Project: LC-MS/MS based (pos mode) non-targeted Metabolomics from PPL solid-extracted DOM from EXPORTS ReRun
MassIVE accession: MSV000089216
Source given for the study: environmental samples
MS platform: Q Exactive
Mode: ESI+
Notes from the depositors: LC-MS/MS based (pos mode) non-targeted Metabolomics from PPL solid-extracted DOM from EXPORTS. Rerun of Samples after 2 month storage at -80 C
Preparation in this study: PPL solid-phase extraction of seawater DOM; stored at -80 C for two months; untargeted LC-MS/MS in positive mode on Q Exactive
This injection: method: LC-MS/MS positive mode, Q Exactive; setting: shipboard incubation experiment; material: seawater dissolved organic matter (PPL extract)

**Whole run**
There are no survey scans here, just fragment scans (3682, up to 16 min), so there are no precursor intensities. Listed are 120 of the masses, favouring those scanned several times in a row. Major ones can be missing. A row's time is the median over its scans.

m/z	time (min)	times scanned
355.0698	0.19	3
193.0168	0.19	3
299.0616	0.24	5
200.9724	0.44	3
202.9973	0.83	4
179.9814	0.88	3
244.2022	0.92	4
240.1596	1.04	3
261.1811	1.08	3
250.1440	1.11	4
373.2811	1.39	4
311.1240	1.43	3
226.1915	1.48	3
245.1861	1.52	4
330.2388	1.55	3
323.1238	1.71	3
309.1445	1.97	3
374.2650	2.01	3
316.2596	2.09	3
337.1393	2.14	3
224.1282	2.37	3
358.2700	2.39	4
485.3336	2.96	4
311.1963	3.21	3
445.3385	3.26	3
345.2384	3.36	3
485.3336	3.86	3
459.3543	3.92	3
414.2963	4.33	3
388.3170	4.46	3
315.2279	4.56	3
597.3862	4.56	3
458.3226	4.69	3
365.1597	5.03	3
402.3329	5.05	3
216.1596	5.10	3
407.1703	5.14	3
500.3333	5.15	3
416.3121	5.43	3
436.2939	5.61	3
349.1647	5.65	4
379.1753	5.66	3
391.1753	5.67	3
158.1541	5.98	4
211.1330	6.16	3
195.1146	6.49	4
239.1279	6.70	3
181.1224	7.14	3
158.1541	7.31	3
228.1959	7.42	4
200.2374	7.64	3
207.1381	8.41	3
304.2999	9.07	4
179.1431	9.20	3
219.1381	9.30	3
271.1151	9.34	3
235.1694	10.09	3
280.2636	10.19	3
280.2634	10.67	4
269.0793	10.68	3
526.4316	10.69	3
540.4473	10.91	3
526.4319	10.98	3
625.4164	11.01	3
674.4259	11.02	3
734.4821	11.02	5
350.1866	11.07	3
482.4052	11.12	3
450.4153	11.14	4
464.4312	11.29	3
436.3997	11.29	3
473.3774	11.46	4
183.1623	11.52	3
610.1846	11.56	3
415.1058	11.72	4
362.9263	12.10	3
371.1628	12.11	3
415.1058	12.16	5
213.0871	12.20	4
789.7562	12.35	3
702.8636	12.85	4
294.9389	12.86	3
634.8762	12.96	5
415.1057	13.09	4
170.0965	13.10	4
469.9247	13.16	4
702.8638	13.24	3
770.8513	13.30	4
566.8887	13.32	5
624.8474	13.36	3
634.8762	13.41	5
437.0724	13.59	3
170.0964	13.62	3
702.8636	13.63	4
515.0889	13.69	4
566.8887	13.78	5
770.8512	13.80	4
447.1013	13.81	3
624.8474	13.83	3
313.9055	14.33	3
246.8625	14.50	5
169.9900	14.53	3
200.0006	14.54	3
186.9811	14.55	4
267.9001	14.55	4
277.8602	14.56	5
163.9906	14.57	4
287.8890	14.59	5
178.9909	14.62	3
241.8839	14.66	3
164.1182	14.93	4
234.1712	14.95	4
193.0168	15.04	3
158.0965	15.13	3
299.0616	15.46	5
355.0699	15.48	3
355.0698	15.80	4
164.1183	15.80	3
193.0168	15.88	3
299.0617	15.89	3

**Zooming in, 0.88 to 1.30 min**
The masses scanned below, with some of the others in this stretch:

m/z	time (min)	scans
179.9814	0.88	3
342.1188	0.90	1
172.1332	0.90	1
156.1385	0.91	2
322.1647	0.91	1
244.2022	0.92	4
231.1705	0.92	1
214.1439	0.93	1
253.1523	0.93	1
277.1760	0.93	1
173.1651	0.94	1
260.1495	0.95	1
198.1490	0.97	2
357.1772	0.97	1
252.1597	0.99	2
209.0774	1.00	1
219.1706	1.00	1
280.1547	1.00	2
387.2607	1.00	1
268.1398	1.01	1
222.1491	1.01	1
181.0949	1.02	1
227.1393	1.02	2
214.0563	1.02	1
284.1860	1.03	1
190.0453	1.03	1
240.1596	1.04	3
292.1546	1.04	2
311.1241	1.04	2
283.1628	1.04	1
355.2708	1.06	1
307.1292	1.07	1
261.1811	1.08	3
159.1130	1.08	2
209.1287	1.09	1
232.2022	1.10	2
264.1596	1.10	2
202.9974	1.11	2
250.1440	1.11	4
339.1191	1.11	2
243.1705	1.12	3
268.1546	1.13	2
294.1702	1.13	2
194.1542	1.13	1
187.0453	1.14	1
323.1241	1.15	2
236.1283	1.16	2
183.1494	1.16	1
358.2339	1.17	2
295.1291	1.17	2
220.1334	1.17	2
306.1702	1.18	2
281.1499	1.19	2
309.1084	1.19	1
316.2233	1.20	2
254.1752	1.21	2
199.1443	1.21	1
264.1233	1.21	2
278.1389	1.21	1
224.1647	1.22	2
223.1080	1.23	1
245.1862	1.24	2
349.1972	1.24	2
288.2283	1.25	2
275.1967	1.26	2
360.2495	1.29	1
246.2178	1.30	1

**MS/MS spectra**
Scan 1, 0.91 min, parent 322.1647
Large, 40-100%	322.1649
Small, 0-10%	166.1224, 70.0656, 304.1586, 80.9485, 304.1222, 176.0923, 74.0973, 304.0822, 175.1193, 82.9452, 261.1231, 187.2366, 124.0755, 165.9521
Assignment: Tentative composition C17H24NO5+. This scan alone may not settle the call.

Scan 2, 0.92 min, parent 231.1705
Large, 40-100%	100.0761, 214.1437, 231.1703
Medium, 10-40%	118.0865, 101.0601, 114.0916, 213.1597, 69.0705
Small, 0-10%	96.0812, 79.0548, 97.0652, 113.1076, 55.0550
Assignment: [M+H]+ of C11H22N2O3; a weak lead is 5-(6-aminohexanoylamino)pentanoic acid, NCCCCCC(=O)NCCCCC(=O)O or something close to it. Class: Fatty Acyls.
Peak assignments:
- 69.0705 C5H9+
- 79.0548 C6H7+
- 96.0812 C6H10N+
- 100.0761 C5H10NO+
- 101.0601 C5H9O2+
- 114.0916 C6H12NO+
- 118.0865 C5H12NO2+
- 213.1597 C11H21N2O2+ (loss of H2O)
- 214.1437 C11H20NO3+ (loss of NH3)
- 231.1703 C11H23N2O3+ (precursor)
Structure candidates for C11H22N2O3 [M+H]+, most likely first:
- 38% 5-(6-aminohexanoylamino)pentanoic acid, NCCCCCC(=O)NCCCCC(=O)O
- 62% other

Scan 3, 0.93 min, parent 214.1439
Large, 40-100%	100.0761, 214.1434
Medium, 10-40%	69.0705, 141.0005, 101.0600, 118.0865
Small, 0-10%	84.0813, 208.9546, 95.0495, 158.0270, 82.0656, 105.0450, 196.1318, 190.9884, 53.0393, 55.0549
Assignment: Appears at about the same time as scan 2, and the two masses fit one molecule, C11H22N2O3, as [M+H]+ there and [M+H-NH3]+ here. So this ion is probably C11H20NO3+.
Peak assignments:
- 69.0705 C5H9+
- 84.0813 C5H10N+
- 95.0495 C6H7O+
- 100.0761 C5H10NO+
- 101.0600 C5H9O2+
- 118.0865 C5H12NO2+ (loss of C6H8O)
- 214.1434 C11H20NO3+ (precursor)

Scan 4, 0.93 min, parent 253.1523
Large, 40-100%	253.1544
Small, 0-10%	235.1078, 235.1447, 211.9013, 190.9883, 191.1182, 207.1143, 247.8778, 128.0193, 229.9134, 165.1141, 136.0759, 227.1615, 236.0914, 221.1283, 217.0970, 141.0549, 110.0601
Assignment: Comes out with scan 2, and the two masses fit one molecule, C11H22N2O3, as [M+H]+ there and [M+Na]+ here. That would make the ion C11H22N2NaO3+.

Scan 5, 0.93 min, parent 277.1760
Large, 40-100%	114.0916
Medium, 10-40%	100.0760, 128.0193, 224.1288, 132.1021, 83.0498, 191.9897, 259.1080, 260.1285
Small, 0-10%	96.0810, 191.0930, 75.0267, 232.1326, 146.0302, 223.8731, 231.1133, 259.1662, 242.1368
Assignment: Tentative composition C12H25N2O5+.
Peak assignments:
- 83.0498 C5H7O+
- 96.0810 C6H10N+
- 100.0760 C5H10NO+
- 114.0916 C6H12NO+
- 132.1021 C6H14NO2+
- 191.0930 C8H15O5+ (loss of C4H10N2)
- 224.1288 C12H18NO3+ (loss of 2 H2O + NH3)
- 259.1662 C12H23N2O4+ (loss of H2O)
Structure candidates for C12H21NO5 [M+NH4]+, most likely first:
- 29% 6-(5-carboxypentylamino)-6-oxohexanoic acid, O=C(O)CCCCCNC(=O)CCCCC(=O)O
- 71% other

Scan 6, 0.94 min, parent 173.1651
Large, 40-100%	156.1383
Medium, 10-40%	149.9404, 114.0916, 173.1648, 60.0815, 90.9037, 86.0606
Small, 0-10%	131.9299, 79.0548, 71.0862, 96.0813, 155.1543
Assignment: Ion C9H21N2O+, likely [M+H]+ of C9H20N2O; structure open.
Peak assignments:
- 60.0815 C3H10N+
- 86.0606 C4H8NO+ (loss of C5H13N)
- 114.0916 C6H12NO+ (loss of C3H9N)
- 156.1383 C9H18NO+ (loss of NH3)
- 173.1648 C9H21N2O+ (precursor)

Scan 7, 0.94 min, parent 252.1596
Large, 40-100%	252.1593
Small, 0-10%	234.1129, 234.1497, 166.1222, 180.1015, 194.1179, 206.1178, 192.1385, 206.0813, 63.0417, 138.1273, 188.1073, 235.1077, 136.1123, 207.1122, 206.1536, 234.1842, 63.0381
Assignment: Tentative composition C14H22NO3+.
Peak assignments:
- 136.1123 C9H14N+
- 138.1273 C9H16N+
- 166.1222 C10H16NO+ (loss of C4H6O2)
- 180.1015 C10H14NO2+ (loss of C4H8O)
- 188.1073 C12H14NO+
- 192.1385 C12H18NO+ (loss of C2H4O2)
- 194.1179 C11H16NO2+ (loss of C3H6O)
- 206.1178 C12H16NO2+ (loss of C2H6O)
- 234.1497 C14H20NO2+ (loss of H2O)
- 252.1593 C14H22NO3+ (precursor)

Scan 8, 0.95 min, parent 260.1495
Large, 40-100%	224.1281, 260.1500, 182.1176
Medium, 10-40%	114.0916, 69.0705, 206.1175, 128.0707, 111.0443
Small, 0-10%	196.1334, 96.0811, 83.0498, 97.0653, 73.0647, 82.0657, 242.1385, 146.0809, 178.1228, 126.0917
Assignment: Ion C12H22NO5+, likely [M+H]+ of C12H21NO5; structure open.
Peak assignments:
- 69.0705 C5H9+
- 73.0647 C4H9O+
- 82.0657 C5H8N+
- 83.0498 C5H7O+
- 96.0811 C6H10N+
- 97.0653 C6H9O+
- 111.0443 C6H7O2+
- 114.0916 C6H12NO+
- 128.0707 C6H10NO2+
- 146.0809 C6H12NO3+
- 178.1228 C11H16NO+
- 182.1176 C10H16NO2+ (loss of C2H6O3)
- 196.1334 C11H18NO2+ (loss of CH2O2 + H2O)
- 206.1175 C12H16NO2+ (loss of 3 H2O)
- 224.1281 C12H18NO3+ (loss of 2 H2O)
- 242.1385 C12H20NO4+ (loss of H2O)
- 260.1500 C12H22NO5+ (precursor)

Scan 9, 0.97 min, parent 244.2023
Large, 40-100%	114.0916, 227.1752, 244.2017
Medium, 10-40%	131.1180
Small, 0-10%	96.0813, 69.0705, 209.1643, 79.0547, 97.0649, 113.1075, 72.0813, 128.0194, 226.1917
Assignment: The ion is C12H26N3O2+.
Peak assignments:
- 69.0705 C5H9+
- 96.0813 C6H10N+
- 114.0916 C6H12NO+
- 131.1180 C6H15N2O+
- 227.1752 C12H23N2O2+ (loss of NH3)
- 244.2017 C12H26N3O2+ (precursor)

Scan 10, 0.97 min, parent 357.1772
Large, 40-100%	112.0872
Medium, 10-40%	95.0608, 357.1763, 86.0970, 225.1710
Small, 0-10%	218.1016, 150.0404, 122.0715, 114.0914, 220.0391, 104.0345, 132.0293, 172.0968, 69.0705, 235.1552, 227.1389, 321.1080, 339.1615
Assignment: Ion C15H25N4O6+, likely [M+H]+ of C15H24N4O6; structure open. Class: Carboxylic acids and derivatives.
Peak assignments:
- 86.0970 C5H12N+
- 95.0608 C5H7N2+
- 104.0345 C3H6NO3+
- 112.0872 C5H10N3+
- 122.0715 C6H8N3+
- 150.0404 C4H8NO5+
- 225.1710 C11H21N4O+
- 357.1763 C15H25N4O6+ (precursor)
Structure candidates for C15H24N4O6 [M+H]+, most likely first:
- 15% CCC(C)C(NC(=O)C(O)C(O)C(=O)O)C(=O)NCCc1cnc[nH]1 (in silico)
- 85% other

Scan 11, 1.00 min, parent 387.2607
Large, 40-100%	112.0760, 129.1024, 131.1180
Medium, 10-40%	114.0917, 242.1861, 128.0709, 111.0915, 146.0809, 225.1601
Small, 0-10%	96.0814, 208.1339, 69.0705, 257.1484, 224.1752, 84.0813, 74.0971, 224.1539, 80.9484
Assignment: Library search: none. Formula: undetermined. Fragments with one fitting formula: 131.1180 C6H15N2O+, 129.1024 C6H13N2O+, 128.0709 C6H10NO2+, 114.0917 C6H12NO+, 112.0760 C6H10NO+, 96.0814 C6H10N+, 84.0813 C5H10N+, 74.0971 C4H12N+, 69.0705 C5H9+.

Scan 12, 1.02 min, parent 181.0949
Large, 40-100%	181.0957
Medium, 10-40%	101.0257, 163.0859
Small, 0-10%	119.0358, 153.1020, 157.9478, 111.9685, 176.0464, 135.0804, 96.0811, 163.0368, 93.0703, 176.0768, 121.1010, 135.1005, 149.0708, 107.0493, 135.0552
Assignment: The ion is C7H14N2NaO2+. Another ion of the same compound would help confirm this.

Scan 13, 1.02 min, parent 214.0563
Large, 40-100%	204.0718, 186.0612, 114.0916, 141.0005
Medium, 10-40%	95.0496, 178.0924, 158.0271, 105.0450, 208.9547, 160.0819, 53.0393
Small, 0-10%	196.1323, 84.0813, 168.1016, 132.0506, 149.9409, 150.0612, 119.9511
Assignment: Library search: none. Formula: undetermined. Losses from the precursor: CO to 186.0612.

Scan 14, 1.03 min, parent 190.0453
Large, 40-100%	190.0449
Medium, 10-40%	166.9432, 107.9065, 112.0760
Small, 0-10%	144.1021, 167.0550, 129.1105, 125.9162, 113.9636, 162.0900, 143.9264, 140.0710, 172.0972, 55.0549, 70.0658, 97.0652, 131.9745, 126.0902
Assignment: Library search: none. Formula: undetermined.

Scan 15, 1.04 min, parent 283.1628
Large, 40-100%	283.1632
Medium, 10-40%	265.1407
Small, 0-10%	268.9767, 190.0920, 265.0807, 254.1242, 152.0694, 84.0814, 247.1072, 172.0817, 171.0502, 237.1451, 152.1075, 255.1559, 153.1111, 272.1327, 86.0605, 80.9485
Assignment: The ion is C12H24N2NaO4+. Another ion of the same compound would help confirm this.

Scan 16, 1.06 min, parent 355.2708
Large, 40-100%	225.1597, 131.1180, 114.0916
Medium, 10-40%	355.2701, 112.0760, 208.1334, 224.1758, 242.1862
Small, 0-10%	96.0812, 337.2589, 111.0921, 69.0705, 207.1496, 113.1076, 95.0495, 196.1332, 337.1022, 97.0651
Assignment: Ion C18H35N4O3+, likely [M+H]+ of C18H34N4O3; structure open.
Peak assignments:
- 69.0705 C5H9+
- 96.0812 C6H10N+
- 111.0921 C6H11N2+
- 112.0760 C6H10NO+
- 113.1076 C6H13N2+
- 114.0916 C6H12NO+
- 131.1180 C6H15N2O+
- 207.1496 C12H19N2O+
- 208.1334 C12H18NO2+
- 224.1758 C12H22N3O+
- 225.1597 C12H21N2O2+
- 242.1862 C12H24N3O2+
- 355.2701 C18H35N4O3+ (precursor)

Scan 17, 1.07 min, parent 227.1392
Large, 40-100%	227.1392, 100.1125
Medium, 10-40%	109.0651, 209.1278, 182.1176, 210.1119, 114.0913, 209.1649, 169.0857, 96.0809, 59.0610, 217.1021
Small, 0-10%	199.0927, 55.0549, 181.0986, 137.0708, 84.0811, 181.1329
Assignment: The ion is C11H19N2O3+.
Peak assignments:
- 55.0549 C4H7+
- 59.0610 C2H7N2+
- 84.0811 C5H10N+
- 96.0809 C6H10N+
- 100.1125 C6H14N+
- 109.0651 C7H9O+
- 114.0913 C6H12NO+
- 137.0708 C7H9N2O+ (loss of C4H10O2)
- 169.0857 C9H13O3+ (loss of C2H6N2)
- 181.0986 C9H13N2O2+ (loss of C2H6O)
- 182.1176 C10H16NO2+ (loss of CH3NO)
- 227.1392 C11H19N2O3+ (precursor)

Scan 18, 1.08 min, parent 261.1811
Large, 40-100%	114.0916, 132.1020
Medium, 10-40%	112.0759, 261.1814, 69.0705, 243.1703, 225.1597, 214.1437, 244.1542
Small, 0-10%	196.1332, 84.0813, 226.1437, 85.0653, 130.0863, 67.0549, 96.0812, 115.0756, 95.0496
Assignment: Ion C12H25N2O4+, likely [M+H]+ of C12H24N2O4; structure open.
Peak assignments:
- 67.0549 C5H7+
- 69.0705 C5H9+
- 84.0813 C5H10N+
- 85.0653 C5H9O+
- 96.0812 C6H10N+
- 112.0759 C6H10NO+
- 114.0916 C6H12NO+
- 115.0756 C6H11O2+
- 130.0863 C6H12NO2+
- 132.1020 C6H14NO2+
- 196.1332 C11H18NO2+
- 214.1437 C11H20NO3+ (loss of CH5NO)
- 225.1597 C12H21N2O2+ (loss of 2 H2O)
- 226.1437 C12H20NO3+ (loss of H2O + NH3)
- 243.1703 C12H23N2O3+ (loss of H2O)
- 244.1542 C12H22NO4+ (loss of NH3)
- 261.1814 C12H25N2O4+ (precursor)

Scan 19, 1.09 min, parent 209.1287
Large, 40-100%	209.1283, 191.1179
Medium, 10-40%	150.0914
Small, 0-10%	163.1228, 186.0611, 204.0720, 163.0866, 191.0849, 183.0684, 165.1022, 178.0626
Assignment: The ion is C11H17N2O2+.
Peak assignments:
- 150.0914 C9H12NO+ (loss of C2H5NO)
- 163.1228 C10H15N2+ (loss of CH2O2)
- 191.1179 C11H15N2O+ (loss of H2O)
- 209.1283 C11H17N2O2+ (precursor)

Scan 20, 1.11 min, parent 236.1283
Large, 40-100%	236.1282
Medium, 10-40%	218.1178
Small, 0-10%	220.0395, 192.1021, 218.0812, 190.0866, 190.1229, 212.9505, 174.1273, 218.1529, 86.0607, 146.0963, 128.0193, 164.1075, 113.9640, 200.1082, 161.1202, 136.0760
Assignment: The ion is C13H18NO3+.
Peak assignments:
- 86.0607 C4H8NO+
- 136.0760 C8H10NO+
- 146.0963 C10H12N+ (loss of C3H6O3)
- 161.1202 C11H15N+•
- 164.1075 C10H14NO+ (loss of C3H4O2)
- 174.1273 C12H16N+ (loss of CH2O3)
- 190.0866 C11H12NO2+ (loss of C2H6O)
- 190.1229 C12H16NO+ (loss of CH2O2)
- 192.1021 C11H14NO2+ (loss of C2H4O)
- 200.1082 C13H14NO+ (loss of 2 H2O)
- 218.1178 C13H16NO2+ (loss of H2O)
- 236.1282 C13H18NO3+ (precursor)

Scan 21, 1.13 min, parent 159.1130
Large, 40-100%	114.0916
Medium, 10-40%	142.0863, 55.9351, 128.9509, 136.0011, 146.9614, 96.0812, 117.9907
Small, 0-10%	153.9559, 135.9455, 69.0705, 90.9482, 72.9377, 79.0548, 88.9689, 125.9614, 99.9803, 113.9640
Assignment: Ion C7H15N2O2+, likely [M+H]+ of C7H14N2O2; structure open.
Peak assignments:
- 69.0705 C5H9+ (loss of C2H6N2O2)
- 79.0548 C6H7+
- 96.0812 C6H10N+ (loss of CH5NO2)
- 114.0916 C6H12NO+ (loss of CH3NO)
- 142.0863 C7H12NO2+ (loss of NH3)

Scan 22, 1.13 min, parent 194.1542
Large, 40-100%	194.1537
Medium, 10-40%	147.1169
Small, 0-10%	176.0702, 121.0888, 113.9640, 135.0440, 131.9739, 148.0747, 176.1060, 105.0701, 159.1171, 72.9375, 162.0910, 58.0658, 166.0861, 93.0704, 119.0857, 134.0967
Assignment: The ion is C12H20NO+.
Peak assignments:
- 105.0701 C8H9+ (loss of C4H11NO)
- 121.0888 C8H11N+•
- 147.1169 C11H15+ (loss of CH5NO)
- 159.1171 C12H15+ (loss of H2O + NH3)
- 194.1537 C12H20NO+ (precursor)

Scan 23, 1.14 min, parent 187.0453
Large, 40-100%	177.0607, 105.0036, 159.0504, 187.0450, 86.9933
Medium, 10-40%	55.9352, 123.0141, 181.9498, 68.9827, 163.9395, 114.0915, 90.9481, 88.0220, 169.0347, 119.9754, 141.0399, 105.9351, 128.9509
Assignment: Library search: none. Formula: undetermined. Losses from the precursor: H2O to 169.0347, CO to 159.0504, CH2O2 to 141.0399.

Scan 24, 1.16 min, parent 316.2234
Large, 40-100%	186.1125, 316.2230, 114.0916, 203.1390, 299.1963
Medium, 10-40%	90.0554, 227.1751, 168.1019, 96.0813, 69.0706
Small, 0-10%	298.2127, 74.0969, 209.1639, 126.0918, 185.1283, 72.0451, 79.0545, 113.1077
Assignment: Ion C15H30N3O4+, likely [M+H]+ of C15H29N3O4; structure open.
Peak assignments:
- 69.0706 C5H9+
- 72.0451 C3H6NO+
- 74.0969 C4H12N+
- 79.0545 C6H7+
- 90.0554 C3H8NO2+
- 96.0813 C6H10N+
- 113.1077 C6H13N2+
- 114.0916 C6H12NO+
- 126.0918 C7H12NO+
- 168.1019 C9H14NO2+
- 185.1283 C9H17N2O2+
- 186.1125 C9H16NO3+
- 203.1390 C9H19N2O3+
- 227.1751 C12H23N2O2+ (loss of C3H7NO2)
- 298.2127 C15H28N3O3+ (loss of H2O)
- 316.2230 C15H30N3O4+ (precursor)
Structure candidates for C15H29N3O4 [M+H]+, most likely first:
- 21% NCCCCCC(=O)NCCCCCC(=O)NCCC(=O)O (in silico)
- 79% other

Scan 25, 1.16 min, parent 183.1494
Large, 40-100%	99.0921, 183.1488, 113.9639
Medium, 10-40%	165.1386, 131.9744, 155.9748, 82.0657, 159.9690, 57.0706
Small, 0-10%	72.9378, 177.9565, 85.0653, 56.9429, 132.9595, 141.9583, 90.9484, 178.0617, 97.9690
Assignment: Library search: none. Formula: undetermined. Losses from the precursor: H2O to 165.1386. Fragments with one fitting formula: 99.0921 C5H11N2+, 85.0653 C5H9O+, 82.0657 C5H8N+.

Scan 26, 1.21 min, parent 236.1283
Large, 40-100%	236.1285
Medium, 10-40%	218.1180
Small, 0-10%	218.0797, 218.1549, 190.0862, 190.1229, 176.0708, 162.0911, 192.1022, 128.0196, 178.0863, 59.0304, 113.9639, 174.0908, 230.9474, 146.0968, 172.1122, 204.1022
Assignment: The ion is C13H18NO3+.
Peak assignments:
- 146.0968 C10H12N+ (loss of C3H6O3)
- 162.0911 C10H12NO+ (loss of C3H6O2)
- 172.1122 C12H14N+ (loss of CH2O2 + H2O)
- 176.0708 C10H10NO2+ (loss of C3H8O)
- 178.0863 C10H12NO2+ (loss of C3H6O)
- 190.0862 C11H12NO2+ (loss of C2H6O)
- 190.1229 C12H16NO+ (loss of CH2O2)
- 192.1022 C11H14NO2+ (loss of C2H4O)
- 204.1022 C12H14NO2+ (loss of CH4O)
- 218.1180 C13H16NO2+ (loss of H2O)
- 236.1285 C13H18NO3+ (precursor)

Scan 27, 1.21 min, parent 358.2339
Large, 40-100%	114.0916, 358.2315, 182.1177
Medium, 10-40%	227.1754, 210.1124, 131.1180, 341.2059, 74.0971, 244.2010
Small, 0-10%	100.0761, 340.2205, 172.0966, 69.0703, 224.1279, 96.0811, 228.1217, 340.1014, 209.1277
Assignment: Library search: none. Formula: undetermined. Fragments with one fitting formula: 131.1180 C6H15N2O+, 114.0916 C6H12NO+, 100.0761 C5H10NO+, 74.0971 C4H12N+, 69.0703 C5H9+.

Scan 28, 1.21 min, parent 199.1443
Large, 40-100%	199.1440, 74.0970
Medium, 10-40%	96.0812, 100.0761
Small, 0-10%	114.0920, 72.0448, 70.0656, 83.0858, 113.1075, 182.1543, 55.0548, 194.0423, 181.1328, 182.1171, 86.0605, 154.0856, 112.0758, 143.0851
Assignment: The ion is C10H19N2O2+.
Peak assignments:
- 70.0656 C4H8N+
- 72.0448 C3H6NO+
- 74.0970 C4H12N+
- 83.0858 C6H11+
- 96.0812 C6H10N+
- 100.0761 C5H10NO+ (loss of C5H9NO)
- 113.1075 C6H13N2+ (loss of C4H6O2)
- 114.0920 C6H12NO+ (loss of C4H7NO)
- 199.1440 C10H19N2O2+ (precursor)

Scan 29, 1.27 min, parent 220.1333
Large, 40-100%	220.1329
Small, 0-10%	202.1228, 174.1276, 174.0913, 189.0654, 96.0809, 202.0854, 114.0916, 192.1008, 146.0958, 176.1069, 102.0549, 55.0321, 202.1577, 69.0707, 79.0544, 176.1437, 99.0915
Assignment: The ion is C13H18NO2+.
Peak assignments:
- 69.0707 C5H9+
- 79.0544 C6H7+
- 96.0809 C6H10N+
- 102.0549 C4H8NO2+
- 114.0916 C6H12NO+
- 174.0913 C11H12NO+ (loss of C2H6O)
- 174.1276 C12H16N+ (loss of CH2O2)
- 176.1069 C11H14NO+ (loss of C2H4O)
- 176.1437 C12H18N+ (loss of CO2)
- 202.1228 C13H16NO+ (loss of H2O)
- 220.1329 C13H18NO2+ (precursor)
Structure candidates for C13H17NO2 [M+H]+, most likely first:
- 24% Pethidinic acid, CN1CCC(C(=O)O)(c2ccccc2)CC1
- 76% other

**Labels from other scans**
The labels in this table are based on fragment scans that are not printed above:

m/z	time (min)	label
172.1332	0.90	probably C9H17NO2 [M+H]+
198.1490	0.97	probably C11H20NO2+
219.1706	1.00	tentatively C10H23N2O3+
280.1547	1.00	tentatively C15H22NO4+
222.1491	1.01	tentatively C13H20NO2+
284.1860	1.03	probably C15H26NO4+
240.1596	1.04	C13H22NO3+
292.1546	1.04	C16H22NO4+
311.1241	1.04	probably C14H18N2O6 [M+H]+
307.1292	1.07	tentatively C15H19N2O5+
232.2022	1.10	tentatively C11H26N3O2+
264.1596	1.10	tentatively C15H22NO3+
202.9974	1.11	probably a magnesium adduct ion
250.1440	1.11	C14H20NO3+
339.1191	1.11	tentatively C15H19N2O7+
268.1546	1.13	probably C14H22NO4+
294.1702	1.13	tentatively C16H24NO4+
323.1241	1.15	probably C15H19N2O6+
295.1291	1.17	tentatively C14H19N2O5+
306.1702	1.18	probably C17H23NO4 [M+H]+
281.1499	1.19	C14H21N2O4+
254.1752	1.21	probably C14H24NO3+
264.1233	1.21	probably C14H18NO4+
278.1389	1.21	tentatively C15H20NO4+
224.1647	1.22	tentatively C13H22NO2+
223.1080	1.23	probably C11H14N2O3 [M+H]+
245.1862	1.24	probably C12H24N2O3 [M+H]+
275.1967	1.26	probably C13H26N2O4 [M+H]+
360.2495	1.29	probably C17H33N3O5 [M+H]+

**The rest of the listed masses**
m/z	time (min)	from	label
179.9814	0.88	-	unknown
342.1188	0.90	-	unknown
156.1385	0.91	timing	probably [M+H-NH3]+ of the molecule that gives 173.1651 (C9H20N2O)
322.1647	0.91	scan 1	tentatively C17H24NO5+
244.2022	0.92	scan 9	C12H26N3O2+
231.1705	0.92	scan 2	tentatively 5-(6-aminohexanoylamino)pentanoic acid or an isomer, C11H22N2O3 [M+H]+, usually a lab contaminant
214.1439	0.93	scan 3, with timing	probably [M+H-NH3]+ of the molecule that gives 231.1705 (tentatively 5-(6-aminohexanoylamino)pentanoic acid or an isomer), usually a lab contaminant
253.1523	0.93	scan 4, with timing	probably [M+Na]+ of the molecule that gives 231.1705 (tentatively 5-(6-aminohexanoylamino)pentanoic acid or an isomer), usually a lab contaminant
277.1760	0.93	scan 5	tentatively C12H25N2O5+
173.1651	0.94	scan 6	probably C9H20N2O [M+H]+
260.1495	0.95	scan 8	probably C12H21NO5 [M+H]+
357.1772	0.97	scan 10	probably C15H24N4O6 [M+H]+
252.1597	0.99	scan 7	tentatively C14H22NO3+
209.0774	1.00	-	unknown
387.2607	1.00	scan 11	unknown
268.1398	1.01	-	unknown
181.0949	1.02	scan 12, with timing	probably [M+Na]+ of the molecule that gives 159.1130 (C7H14N2O2)
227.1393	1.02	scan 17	C11H19N2O3+
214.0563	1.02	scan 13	unknown
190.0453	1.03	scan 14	unknown
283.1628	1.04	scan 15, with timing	probably [M+Na]+ of the molecule that gives 261.1811 (C12H24N2O4)
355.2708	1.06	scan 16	probably C18H34N4O3 [M+H]+
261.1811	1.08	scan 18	probably C12H24N2O4 [M+H]+
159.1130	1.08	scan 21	probably C7H14N2O2 [M+H]+
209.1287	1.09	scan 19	C11H17N2O2+
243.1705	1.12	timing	probably [M+H-H2O]+ of the molecule that gives 261.1811 (C12H24N2O4)
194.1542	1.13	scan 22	C12H20NO+
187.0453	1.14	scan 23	unknown
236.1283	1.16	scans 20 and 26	C13H18NO3+
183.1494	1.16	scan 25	unknown
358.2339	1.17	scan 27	unknown
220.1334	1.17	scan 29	C13H18NO2+
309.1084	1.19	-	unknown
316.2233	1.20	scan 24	probably C15H29N3O4 [M+H]+
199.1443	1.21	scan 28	C10H19N2O2+
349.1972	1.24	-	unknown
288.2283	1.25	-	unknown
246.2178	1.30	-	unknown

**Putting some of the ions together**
- At 0.92 min, 3 masses probably come from one molecule, tentatively 5-(6-aminohexanoylamino)pentanoic acid or an isomer (C11H22N2O3), usually a lab contaminant: 231.1705 [M+H]+, 253.1523 [M+Na]+ and 214.1439 [M+H-NH3]+.
- At 0.94 min, 2 masses probably come from one molecule, C9H20N2O: 173.1651 [M+H]+ and 156.1385 [M+H-NH3]+.
- At 1.08 min, 3 masses probably come from one molecule, C12H24N2O4: 261.1811 [M+H]+, 283.1628 [M+Na]+ and 243.1705 [M+H-H2O]+.
- At 1.08 min, 2 masses probably come from one molecule, C7H14N2O2: 159.1130 [M+H]+ and 181.0949 [M+Na]+.